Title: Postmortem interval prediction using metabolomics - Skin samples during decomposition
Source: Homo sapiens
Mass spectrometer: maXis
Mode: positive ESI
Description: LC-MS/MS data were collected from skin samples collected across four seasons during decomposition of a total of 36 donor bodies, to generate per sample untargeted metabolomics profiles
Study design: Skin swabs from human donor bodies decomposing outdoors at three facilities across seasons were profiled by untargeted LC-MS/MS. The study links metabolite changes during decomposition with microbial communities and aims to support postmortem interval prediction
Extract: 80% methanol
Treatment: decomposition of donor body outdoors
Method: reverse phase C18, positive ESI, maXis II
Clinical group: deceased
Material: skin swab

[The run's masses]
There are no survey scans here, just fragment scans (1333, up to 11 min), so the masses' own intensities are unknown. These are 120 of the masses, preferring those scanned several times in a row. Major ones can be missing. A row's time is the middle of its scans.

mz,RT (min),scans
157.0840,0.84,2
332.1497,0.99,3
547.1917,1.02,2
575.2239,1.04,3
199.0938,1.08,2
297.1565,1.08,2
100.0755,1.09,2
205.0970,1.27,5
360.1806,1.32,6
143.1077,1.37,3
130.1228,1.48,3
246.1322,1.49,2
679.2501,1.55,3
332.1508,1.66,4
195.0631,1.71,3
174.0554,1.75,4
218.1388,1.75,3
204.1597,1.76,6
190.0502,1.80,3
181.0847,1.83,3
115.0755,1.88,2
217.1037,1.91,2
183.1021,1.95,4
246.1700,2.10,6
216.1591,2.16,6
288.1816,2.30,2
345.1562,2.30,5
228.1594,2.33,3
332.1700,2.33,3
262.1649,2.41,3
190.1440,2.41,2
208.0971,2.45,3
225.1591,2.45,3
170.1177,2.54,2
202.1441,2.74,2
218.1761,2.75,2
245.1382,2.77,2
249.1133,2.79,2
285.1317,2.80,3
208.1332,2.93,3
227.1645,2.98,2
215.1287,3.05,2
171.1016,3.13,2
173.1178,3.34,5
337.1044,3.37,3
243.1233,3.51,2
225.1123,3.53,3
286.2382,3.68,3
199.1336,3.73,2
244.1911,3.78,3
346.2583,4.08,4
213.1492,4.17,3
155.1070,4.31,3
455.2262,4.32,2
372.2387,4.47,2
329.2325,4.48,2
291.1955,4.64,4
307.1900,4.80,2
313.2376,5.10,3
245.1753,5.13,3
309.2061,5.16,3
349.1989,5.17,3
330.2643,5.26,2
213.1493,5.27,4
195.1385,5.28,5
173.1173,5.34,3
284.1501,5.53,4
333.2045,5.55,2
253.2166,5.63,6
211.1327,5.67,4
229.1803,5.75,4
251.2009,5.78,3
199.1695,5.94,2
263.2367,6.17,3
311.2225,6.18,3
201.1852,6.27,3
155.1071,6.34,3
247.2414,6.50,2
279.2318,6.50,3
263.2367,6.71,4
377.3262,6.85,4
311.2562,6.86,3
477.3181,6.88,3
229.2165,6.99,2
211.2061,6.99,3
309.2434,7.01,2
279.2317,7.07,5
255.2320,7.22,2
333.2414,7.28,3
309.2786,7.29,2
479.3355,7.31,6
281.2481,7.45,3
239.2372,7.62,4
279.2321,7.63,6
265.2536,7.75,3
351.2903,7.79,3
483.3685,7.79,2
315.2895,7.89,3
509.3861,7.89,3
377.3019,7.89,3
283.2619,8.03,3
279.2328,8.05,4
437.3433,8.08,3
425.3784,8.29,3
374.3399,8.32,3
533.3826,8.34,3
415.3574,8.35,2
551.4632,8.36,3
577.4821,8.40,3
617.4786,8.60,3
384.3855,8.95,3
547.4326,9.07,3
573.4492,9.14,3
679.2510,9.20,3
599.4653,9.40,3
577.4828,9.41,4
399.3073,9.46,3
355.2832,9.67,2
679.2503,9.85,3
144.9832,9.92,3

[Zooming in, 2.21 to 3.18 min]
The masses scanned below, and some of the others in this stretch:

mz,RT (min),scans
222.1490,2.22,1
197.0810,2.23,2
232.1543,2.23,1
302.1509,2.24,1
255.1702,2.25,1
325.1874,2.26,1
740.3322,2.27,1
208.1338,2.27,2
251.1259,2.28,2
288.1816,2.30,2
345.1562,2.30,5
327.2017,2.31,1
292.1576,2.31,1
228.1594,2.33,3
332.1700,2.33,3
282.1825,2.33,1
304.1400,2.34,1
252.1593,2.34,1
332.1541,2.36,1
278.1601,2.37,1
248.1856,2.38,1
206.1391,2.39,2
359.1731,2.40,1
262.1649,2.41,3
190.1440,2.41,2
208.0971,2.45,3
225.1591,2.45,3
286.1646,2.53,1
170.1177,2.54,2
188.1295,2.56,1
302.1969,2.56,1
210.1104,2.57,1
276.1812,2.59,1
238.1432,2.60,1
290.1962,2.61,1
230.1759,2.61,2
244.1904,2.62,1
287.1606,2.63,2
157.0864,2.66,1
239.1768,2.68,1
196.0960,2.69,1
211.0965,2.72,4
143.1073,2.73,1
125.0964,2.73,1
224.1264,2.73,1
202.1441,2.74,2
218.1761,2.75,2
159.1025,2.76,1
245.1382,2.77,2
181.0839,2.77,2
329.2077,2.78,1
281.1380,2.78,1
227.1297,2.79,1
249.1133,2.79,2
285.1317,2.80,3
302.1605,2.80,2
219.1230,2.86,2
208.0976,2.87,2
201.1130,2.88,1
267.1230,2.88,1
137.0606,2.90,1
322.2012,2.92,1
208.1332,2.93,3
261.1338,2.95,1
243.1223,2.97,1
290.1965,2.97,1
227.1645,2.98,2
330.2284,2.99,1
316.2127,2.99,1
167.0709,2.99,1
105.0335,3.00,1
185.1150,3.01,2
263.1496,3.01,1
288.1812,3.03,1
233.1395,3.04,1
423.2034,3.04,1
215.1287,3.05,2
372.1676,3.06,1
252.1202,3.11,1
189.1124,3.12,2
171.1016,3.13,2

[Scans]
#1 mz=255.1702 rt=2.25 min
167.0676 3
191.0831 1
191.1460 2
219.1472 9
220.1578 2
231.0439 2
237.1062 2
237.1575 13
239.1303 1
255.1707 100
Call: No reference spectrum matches. Tentative formulas, best first: C13H23N2O3+, score 0.86. The first would be C13H22N2O3 as [M+H]+. Assuming C13H23N2O3+: assigned ions: 237.1575 C13H21N2O2+, 219.1472 C13H19N2O+.

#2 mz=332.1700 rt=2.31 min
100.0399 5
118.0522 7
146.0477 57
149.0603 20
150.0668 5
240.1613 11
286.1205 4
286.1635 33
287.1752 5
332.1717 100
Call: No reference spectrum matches. No formula scored well. Neutral losses: CH2O2 to 286.1635. Small ions: 100.0399 C4H6NO2+.

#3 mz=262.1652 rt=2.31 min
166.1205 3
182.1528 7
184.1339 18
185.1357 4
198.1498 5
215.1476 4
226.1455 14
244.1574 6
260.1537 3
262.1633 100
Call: Ion formula probably C12H24NO5+.
Annotated peaks: 262.1633 = precursor; 226.1455 = C12H20NO3+ (loss of 2 H2O); 198.1498 = C11H20NO2+ (loss of CH2O2 + H2O); 184.1339 = C10H18NO2+ (loss of C2H6O3); 182.1528 = C11H20NO+ (loss of CH4O4)

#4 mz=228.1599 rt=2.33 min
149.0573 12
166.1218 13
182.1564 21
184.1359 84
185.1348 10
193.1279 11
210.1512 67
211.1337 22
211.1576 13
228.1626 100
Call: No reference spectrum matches. No formula scored well. Neutral losses: NH3 to 211.1337, H2O to 210.1512, CH2O2 to 182.1564.

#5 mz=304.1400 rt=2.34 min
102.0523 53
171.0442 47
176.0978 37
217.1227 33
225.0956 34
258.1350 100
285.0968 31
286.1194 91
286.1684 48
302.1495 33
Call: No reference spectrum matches. No formula scored well. Neutral losses: CH2O2 to 258.1350.

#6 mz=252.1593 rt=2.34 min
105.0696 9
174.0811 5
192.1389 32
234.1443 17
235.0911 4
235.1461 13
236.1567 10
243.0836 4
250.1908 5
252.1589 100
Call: Ion formula probably C14H22NO3+.

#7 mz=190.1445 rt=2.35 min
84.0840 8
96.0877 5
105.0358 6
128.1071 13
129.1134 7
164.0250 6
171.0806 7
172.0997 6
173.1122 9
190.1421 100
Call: Ion formula probably C9H20NO3+. A better scan would help confirm this.

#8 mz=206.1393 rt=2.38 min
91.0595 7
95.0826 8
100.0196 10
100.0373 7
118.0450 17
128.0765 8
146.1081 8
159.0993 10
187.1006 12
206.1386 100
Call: Ion formula probably C9H20NO4+. A better scan would help confirm this.

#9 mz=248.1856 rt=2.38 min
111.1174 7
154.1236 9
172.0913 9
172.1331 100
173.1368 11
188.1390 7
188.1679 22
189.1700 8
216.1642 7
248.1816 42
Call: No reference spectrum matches. Tentative formulas, best first: C12H26NO4+, score 0.63. Assuming C12H26NO4+: fragments: 172.1331 C9H18NO2+, 154.1236 C9H16NO+, 111.1174 C8H15+.

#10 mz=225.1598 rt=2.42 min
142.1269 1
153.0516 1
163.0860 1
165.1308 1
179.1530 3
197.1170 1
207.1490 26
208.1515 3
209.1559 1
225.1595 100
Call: Ion formula probably C12H21N2O2+. A better scan would help confirm this.
Annotated peaks: 225.1595 = precursor; 207.1490 = C12H19N2O+ (loss of H2O); 179.1530 = C11H19N2+ (loss of CH2O2)

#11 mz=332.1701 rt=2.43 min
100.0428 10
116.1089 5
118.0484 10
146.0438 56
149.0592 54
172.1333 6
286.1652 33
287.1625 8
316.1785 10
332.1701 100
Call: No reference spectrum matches. No formula scored well. Neutral losses: CH2O2 to 286.1652. Small ions: 118.0484 C4H8NO3+, 116.1089 C6H14NO+.

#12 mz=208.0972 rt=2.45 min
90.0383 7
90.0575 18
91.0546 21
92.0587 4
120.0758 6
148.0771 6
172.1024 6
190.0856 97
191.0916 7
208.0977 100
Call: Likely formula C11H13NO3 ([M+H]+, ion C11H14NO3+). A better scan would help confirm this.
Annotated peaks: 208.0977 = precursor; 190.0856 = C11H12NO2+ (loss of H2O); 148.0771 = C9H10NO+ (loss of C2H4O2); 91.0546 = C7H7+

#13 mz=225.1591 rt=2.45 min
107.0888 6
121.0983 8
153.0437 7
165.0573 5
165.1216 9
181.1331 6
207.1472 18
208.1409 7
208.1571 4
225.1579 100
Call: Ion formula probably C12H21N2O2+.

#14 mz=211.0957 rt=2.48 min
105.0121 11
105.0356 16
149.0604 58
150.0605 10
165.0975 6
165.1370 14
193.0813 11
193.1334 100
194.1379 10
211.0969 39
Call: Ion formula probably C11H15O4+. A better scan would help confirm this.

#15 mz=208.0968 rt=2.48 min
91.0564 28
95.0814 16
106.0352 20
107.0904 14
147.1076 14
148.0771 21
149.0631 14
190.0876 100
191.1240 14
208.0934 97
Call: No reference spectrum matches. Tentative formulas, best first: C11H14NO3+, score 0.85. The first would be C11H13NO3 as [M+H]+. Assuming C11H14NO3+: fragment formulas: 190.0876 C11H12NO2+, 148.0771 C9H10NO+. Neutral losses: H2O to 190.0876, C2H4O2 to 148.0771.

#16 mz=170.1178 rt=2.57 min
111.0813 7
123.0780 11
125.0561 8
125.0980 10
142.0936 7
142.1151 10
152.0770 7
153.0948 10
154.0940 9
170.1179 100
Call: Ion formula C9H16NO2+; adduct and structure open. A better scan would help confirm this.

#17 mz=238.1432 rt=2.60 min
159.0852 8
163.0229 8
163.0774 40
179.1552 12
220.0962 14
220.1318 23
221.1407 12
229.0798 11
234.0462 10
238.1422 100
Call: Ion formula probably C13H20NO3+. This spectrum alone may not be enough to confirm it.

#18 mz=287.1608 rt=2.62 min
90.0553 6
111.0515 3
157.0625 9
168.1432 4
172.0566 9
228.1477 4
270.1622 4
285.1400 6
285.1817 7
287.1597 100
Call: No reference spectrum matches. No formula scored well. Small ions: 90.0553 C3H8NO2+.

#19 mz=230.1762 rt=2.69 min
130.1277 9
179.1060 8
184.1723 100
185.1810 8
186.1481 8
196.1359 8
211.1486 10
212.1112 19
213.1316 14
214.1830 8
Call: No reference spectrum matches. No formula scored well. Neutral losses: CH2O2 to 184.1723.

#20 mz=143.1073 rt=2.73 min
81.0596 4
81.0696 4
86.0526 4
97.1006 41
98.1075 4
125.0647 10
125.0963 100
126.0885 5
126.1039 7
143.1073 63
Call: Likely formula C8H14O2 ([M+H]+, ion C8H15O2+).
Annotated peaks: 143.1073 = precursor; 125.0963 = C8H13O+ (loss of H2O); 97.1006 = C7H13+ (loss of CH2O2)
Ranked candidates for C8H14O2 [M+H]+: 0.05 gamma-Octanolactone, CCCCC1CCC(=O)O1; 0.04 3,6-Octanedione, CCC(=O)CCC(=O)CC; 0.04 6-methylheptane-2,5-dione, CC(=O)CCC(=O)C(C)C; 0.03 3-methylheptane-2,6-dione, CC(=O)CCC(C)C(C)=O; 0.03 2,5-Octanedione, CCCC(=O)CCC(C)=O; 0.81 none of these

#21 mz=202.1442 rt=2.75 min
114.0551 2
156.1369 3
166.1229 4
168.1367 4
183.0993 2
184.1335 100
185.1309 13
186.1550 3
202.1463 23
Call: Likely formula C10H19NO3 ([M+H]+, ion C10H20NO3+).
Annotated peaks: 202.1463 = precursor; 184.1335 = C10H18NO2+ (loss of H2O)
Ranked candidates for C10H19NO3 [M+H]+: 0.31 9-(methylamino)-9-oxononanoic acid, CNC(=O)CCCCCCCC(=O)O; 0.69 none of these

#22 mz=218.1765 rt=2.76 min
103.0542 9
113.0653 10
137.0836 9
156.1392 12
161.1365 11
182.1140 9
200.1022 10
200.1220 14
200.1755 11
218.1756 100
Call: Ion formula probably C11H24NO3+. A better scan would help confirm this.

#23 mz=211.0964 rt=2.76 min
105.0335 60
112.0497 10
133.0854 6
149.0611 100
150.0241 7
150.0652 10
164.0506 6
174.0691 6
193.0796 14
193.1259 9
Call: Likely formula C11H14O4 ([M+H]+, ion C11H15O4+).
Annotated peaks: 149.0611 = C9H9O2+ (loss of C2H6O2); 105.0335 = C7H5O+
Ranked candidates for C11H14O4 [M+H]+: 0.38 2-(2-Hydroxyethoxy)ethyl benzoate, O=C(OCCOCCO)c1ccccc1; 0.05 2-(methoxymethoxy)ethyl benzoate, COCOCCOC(=O)c1ccccc1; 0.57 none of these

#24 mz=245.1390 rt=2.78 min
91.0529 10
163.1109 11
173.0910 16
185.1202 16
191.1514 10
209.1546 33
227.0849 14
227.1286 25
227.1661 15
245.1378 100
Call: Ion formula probably C12H21O5+. A better scan would help confirm this.

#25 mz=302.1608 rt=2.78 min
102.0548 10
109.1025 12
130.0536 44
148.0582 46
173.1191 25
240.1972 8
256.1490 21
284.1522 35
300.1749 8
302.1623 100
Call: Ion formula probably C14H24NO6+.

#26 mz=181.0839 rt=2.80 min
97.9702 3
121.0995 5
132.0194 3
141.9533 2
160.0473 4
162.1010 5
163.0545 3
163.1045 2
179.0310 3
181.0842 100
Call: Ion formula probably C10H13O3+. A better scan would help confirm this.

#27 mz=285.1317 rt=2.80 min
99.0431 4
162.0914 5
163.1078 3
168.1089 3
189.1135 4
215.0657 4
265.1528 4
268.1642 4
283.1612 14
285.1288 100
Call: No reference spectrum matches. No formula scored well.

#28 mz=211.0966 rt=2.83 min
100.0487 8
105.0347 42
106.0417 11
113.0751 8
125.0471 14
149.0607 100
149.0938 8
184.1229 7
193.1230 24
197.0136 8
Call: Ion formula probably C11H15O4+.
Annotated peaks: 149.0607 = C9H9O2+ (loss of C2H6O2); 105.0347 = C7H5O+
Ranked candidates for C11H14O4 [M+H]+: 0.13 2-(2-Hydroxyethoxy)ethyl benzoate, O=C(OCCOCCO)c1ccccc1; 0.87 none of these

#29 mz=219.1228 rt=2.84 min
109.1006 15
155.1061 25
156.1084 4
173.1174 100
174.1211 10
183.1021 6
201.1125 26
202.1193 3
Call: Likely formula C10H18O5 ([M+H]+, ion C10H19O5+).
Annotated peaks: 201.1125 = C10H17O4+ (loss of H2O); 183.1021 = C10H15O3+ (loss of 2 H2O); 173.1174 = C9H17O3+ (loss of CH2O2); 155.1061 = C9H15O2+ (loss of CH2O2 + H2O); 109.1006 = C8H13+
Ranked candidates for C10H18O5 [M+H]+: 0.29 2-Hydroxydecanedioic acid, O=C(O)CCCCCCCC(O)C(=O)O; 0.71 none of these

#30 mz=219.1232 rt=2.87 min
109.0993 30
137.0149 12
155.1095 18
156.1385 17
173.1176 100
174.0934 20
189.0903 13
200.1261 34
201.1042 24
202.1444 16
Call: Ion formula C10H19O5+; adduct and structure open. A better scan would help confirm this. Some main peaks are unassigned, so the spectrum may be mixed.

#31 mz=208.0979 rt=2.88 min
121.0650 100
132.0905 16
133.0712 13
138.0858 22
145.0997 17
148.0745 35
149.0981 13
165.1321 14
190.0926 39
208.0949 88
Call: Ion formula C11H14NO3+; adduct and structure open. A better scan would help confirm this.

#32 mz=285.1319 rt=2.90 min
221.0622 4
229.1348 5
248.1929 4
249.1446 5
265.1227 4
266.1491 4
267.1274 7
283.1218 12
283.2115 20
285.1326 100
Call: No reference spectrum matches. No formula scored well.

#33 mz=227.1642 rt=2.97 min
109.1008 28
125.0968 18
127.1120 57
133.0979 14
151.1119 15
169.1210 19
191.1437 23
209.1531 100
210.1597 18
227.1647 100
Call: Ion formula C13H23O3+; adduct and structure open.
Annotated peaks: 227.1647 = precursor; 209.1531 = C13H21O2+ (loss of H2O); 191.1437 = C13H19O+ (loss of 2 H2O); 169.1210 = C10H17O2+ (loss of C3H6O); 151.1119 = C10H15O+ (loss of C3H8O2); 127.1120 = C8H15O+; 125.0968 = C8H13O+; 109.1008 = C8H13+

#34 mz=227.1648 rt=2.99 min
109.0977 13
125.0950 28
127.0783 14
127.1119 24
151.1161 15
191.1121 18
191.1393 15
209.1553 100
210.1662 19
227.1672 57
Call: Ion formula probably C13H23O3+.
Annotated peaks: 209.1553 = C13H21O2+ (loss of H2O); 127.1119 = C8H15O+; 125.0950 = C8H13O+

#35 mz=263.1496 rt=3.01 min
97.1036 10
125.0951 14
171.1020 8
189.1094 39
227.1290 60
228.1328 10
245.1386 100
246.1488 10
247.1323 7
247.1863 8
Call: Likely formula C12H22O6 ([M+H]+, ion C12H23O6+). Class: Hydroxy acids and derivatives.
Annotated peaks: 245.1386 = C12H21O5+ (loss of H2O); 227.1290 = C12H19O4+ (loss of 2 H2O); 171.1020 = C9H15O3+ (loss of C3H8O3); 125.0951 = C8H13O+

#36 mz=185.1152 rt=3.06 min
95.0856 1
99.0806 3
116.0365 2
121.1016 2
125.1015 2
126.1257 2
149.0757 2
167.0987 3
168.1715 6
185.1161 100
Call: Ion formula C10H17O3+; adduct and structure open. A better scan would help confirm this.

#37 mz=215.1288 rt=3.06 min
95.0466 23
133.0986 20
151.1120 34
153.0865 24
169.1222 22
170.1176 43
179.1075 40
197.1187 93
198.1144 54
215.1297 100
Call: Ion formula probably C11H19O4+. A better scan would help confirm this.

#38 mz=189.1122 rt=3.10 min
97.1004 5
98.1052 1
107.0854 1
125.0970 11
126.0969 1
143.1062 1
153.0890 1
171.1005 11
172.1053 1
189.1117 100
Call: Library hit: Azelaic acid; C9H16O4; [M+H]+; O=C(O)CCCCCCCC(=O)O. A positional isomer or stereoisomer could give the same spectrum. Class: Lipids and lipid-like molecules > Fatty Acyls.
Annotated peaks: 189.1117 = precursor; 171.1005 = C9H15O3+ (loss of H2O); 143.1062 = C8H15O2+ (loss of CH2O2); 125.0970 = C8H13O+ (loss of CH2O2 + H2O); 107.0854 = C8H11+; 97.1004 = C7H13+ (loss of C2H4O4)

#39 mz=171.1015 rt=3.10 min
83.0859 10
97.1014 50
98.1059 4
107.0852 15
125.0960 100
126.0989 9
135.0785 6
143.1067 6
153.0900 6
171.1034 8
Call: Appears at about the same time as scan 38, and the two masses fit one molecule, C9H16O4, as [M+H]+ there and [M+H-H2O]+ here. That would make the ion C9H15O3+.
Annotated peaks: 171.1034 = precursor; 153.0900 = C9H13O2+ (loss of H2O); 143.1067 = C8H15O2+ (loss of CO); 125.0960 = C8H13O+ (loss of CH2O2); 107.0852 = C8H11+ (loss of CH2O2 + H2O); 97.1014 = C7H13+ (loss of C2H2O3); 83.0859 = C6H11+ (loss of C3H4O3)

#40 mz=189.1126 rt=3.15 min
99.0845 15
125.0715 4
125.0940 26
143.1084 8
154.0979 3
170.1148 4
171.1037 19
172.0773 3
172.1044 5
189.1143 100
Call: Likely formula C9H16O4 ([M+H]+, ion C9H17O4+).

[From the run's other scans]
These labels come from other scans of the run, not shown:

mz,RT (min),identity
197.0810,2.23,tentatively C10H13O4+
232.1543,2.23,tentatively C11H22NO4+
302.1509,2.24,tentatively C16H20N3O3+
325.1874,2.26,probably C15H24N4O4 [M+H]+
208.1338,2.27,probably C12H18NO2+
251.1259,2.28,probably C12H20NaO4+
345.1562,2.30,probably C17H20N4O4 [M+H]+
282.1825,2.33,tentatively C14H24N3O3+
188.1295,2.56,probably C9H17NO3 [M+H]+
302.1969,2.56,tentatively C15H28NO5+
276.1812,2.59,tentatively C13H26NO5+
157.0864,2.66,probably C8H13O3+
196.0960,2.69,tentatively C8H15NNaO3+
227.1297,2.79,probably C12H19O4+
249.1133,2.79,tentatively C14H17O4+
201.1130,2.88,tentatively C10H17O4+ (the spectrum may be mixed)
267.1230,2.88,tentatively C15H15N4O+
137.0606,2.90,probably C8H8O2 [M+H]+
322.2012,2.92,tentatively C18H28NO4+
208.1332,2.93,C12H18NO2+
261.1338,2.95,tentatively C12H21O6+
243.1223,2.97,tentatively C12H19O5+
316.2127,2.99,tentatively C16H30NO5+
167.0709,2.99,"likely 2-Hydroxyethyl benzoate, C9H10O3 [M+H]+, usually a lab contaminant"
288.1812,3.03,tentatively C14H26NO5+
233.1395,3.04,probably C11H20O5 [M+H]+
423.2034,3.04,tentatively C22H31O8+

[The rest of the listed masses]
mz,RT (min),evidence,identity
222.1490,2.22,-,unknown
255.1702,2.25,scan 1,unknown
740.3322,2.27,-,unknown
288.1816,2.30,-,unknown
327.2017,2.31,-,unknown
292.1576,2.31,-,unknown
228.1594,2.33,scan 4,unknown
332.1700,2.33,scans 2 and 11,unknown
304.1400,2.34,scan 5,unknown
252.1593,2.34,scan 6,tentatively C14H22NO3+
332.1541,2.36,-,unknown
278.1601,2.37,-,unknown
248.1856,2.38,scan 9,unknown
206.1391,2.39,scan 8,tentatively C9H20NO4+
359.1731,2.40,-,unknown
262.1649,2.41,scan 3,tentatively C12H24NO5+
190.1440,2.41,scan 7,tentatively C9H20NO3+
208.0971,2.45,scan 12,probably C11H13NO3 [M+H]+
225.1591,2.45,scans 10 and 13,tentatively C12H21N2O2+
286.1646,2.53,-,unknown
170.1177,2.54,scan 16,probably C9H16NO2+
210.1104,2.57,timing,probably [M+Na]+ of the molecule that gives 188.1295 (C9H17NO3)
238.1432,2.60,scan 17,tentatively C13H20NO3+
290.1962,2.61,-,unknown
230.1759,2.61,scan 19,unknown
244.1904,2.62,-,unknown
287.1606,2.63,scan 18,unknown
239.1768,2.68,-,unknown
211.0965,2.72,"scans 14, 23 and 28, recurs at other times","probably C11H14O4 [M+H]+ (perhaps background, or a peak's tail)"
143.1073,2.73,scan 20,probably C8H14O2 [M+H]+
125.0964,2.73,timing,probably [M+H-H2O]+ of the molecule that gives 143.1073 (C8H14O2)
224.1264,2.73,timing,probably [M+Na]+ of the molecule that gives 202.1441 (C10H19NO3)
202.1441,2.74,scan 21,probably C10H19NO3 [M+H]+
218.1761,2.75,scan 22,tentatively C11H24NO3+
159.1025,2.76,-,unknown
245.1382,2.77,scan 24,tentatively C12H21O5+
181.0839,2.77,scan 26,tentatively C10H13O3+
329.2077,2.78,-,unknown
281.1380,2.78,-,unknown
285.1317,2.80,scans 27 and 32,unknown
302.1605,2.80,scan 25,tentatively C14H24NO6+
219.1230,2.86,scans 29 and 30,probably C10H18O5 [M+H]+
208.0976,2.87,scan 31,probably C11H14NO3+
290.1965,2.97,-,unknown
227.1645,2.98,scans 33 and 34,C13H23O3+
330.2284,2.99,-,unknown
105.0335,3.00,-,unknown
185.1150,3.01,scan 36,probably C10H17O3+
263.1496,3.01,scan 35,probably C12H22O6 [M+H]+
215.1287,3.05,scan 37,tentatively C11H19O4+
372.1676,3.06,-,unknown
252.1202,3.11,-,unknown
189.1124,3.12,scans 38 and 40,"putatively Azelaic acid, C9H16O4 [M+H]+"
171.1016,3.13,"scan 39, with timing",probably [M+H-H2O]+ of the molecule that gives 189.1124 (putatively Azelaic acid)

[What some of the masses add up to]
- At 2.56 min, 2 masses probably come from one molecule, C9H17NO3: 188.1295 [M+H]+ and 210.1104 [M+Na]+.
- At 2.73 min, 2 masses probably come from one molecule, C8H14O2: 143.1073 [M+H]+ and 125.0964 [M+H-H2O]+.
- At 2.74 min, 2 masses probably come from one molecule, C10H19NO3: 202.1441 [M+H]+ and 224.1264 [M+Na]+.
- At 3.12 min, 2 masses probably come from one molecule, putatively Azelaic acid (C9H16O4): 189.1124 [M+H]+ and 171.1016 [M+H-H2O]+.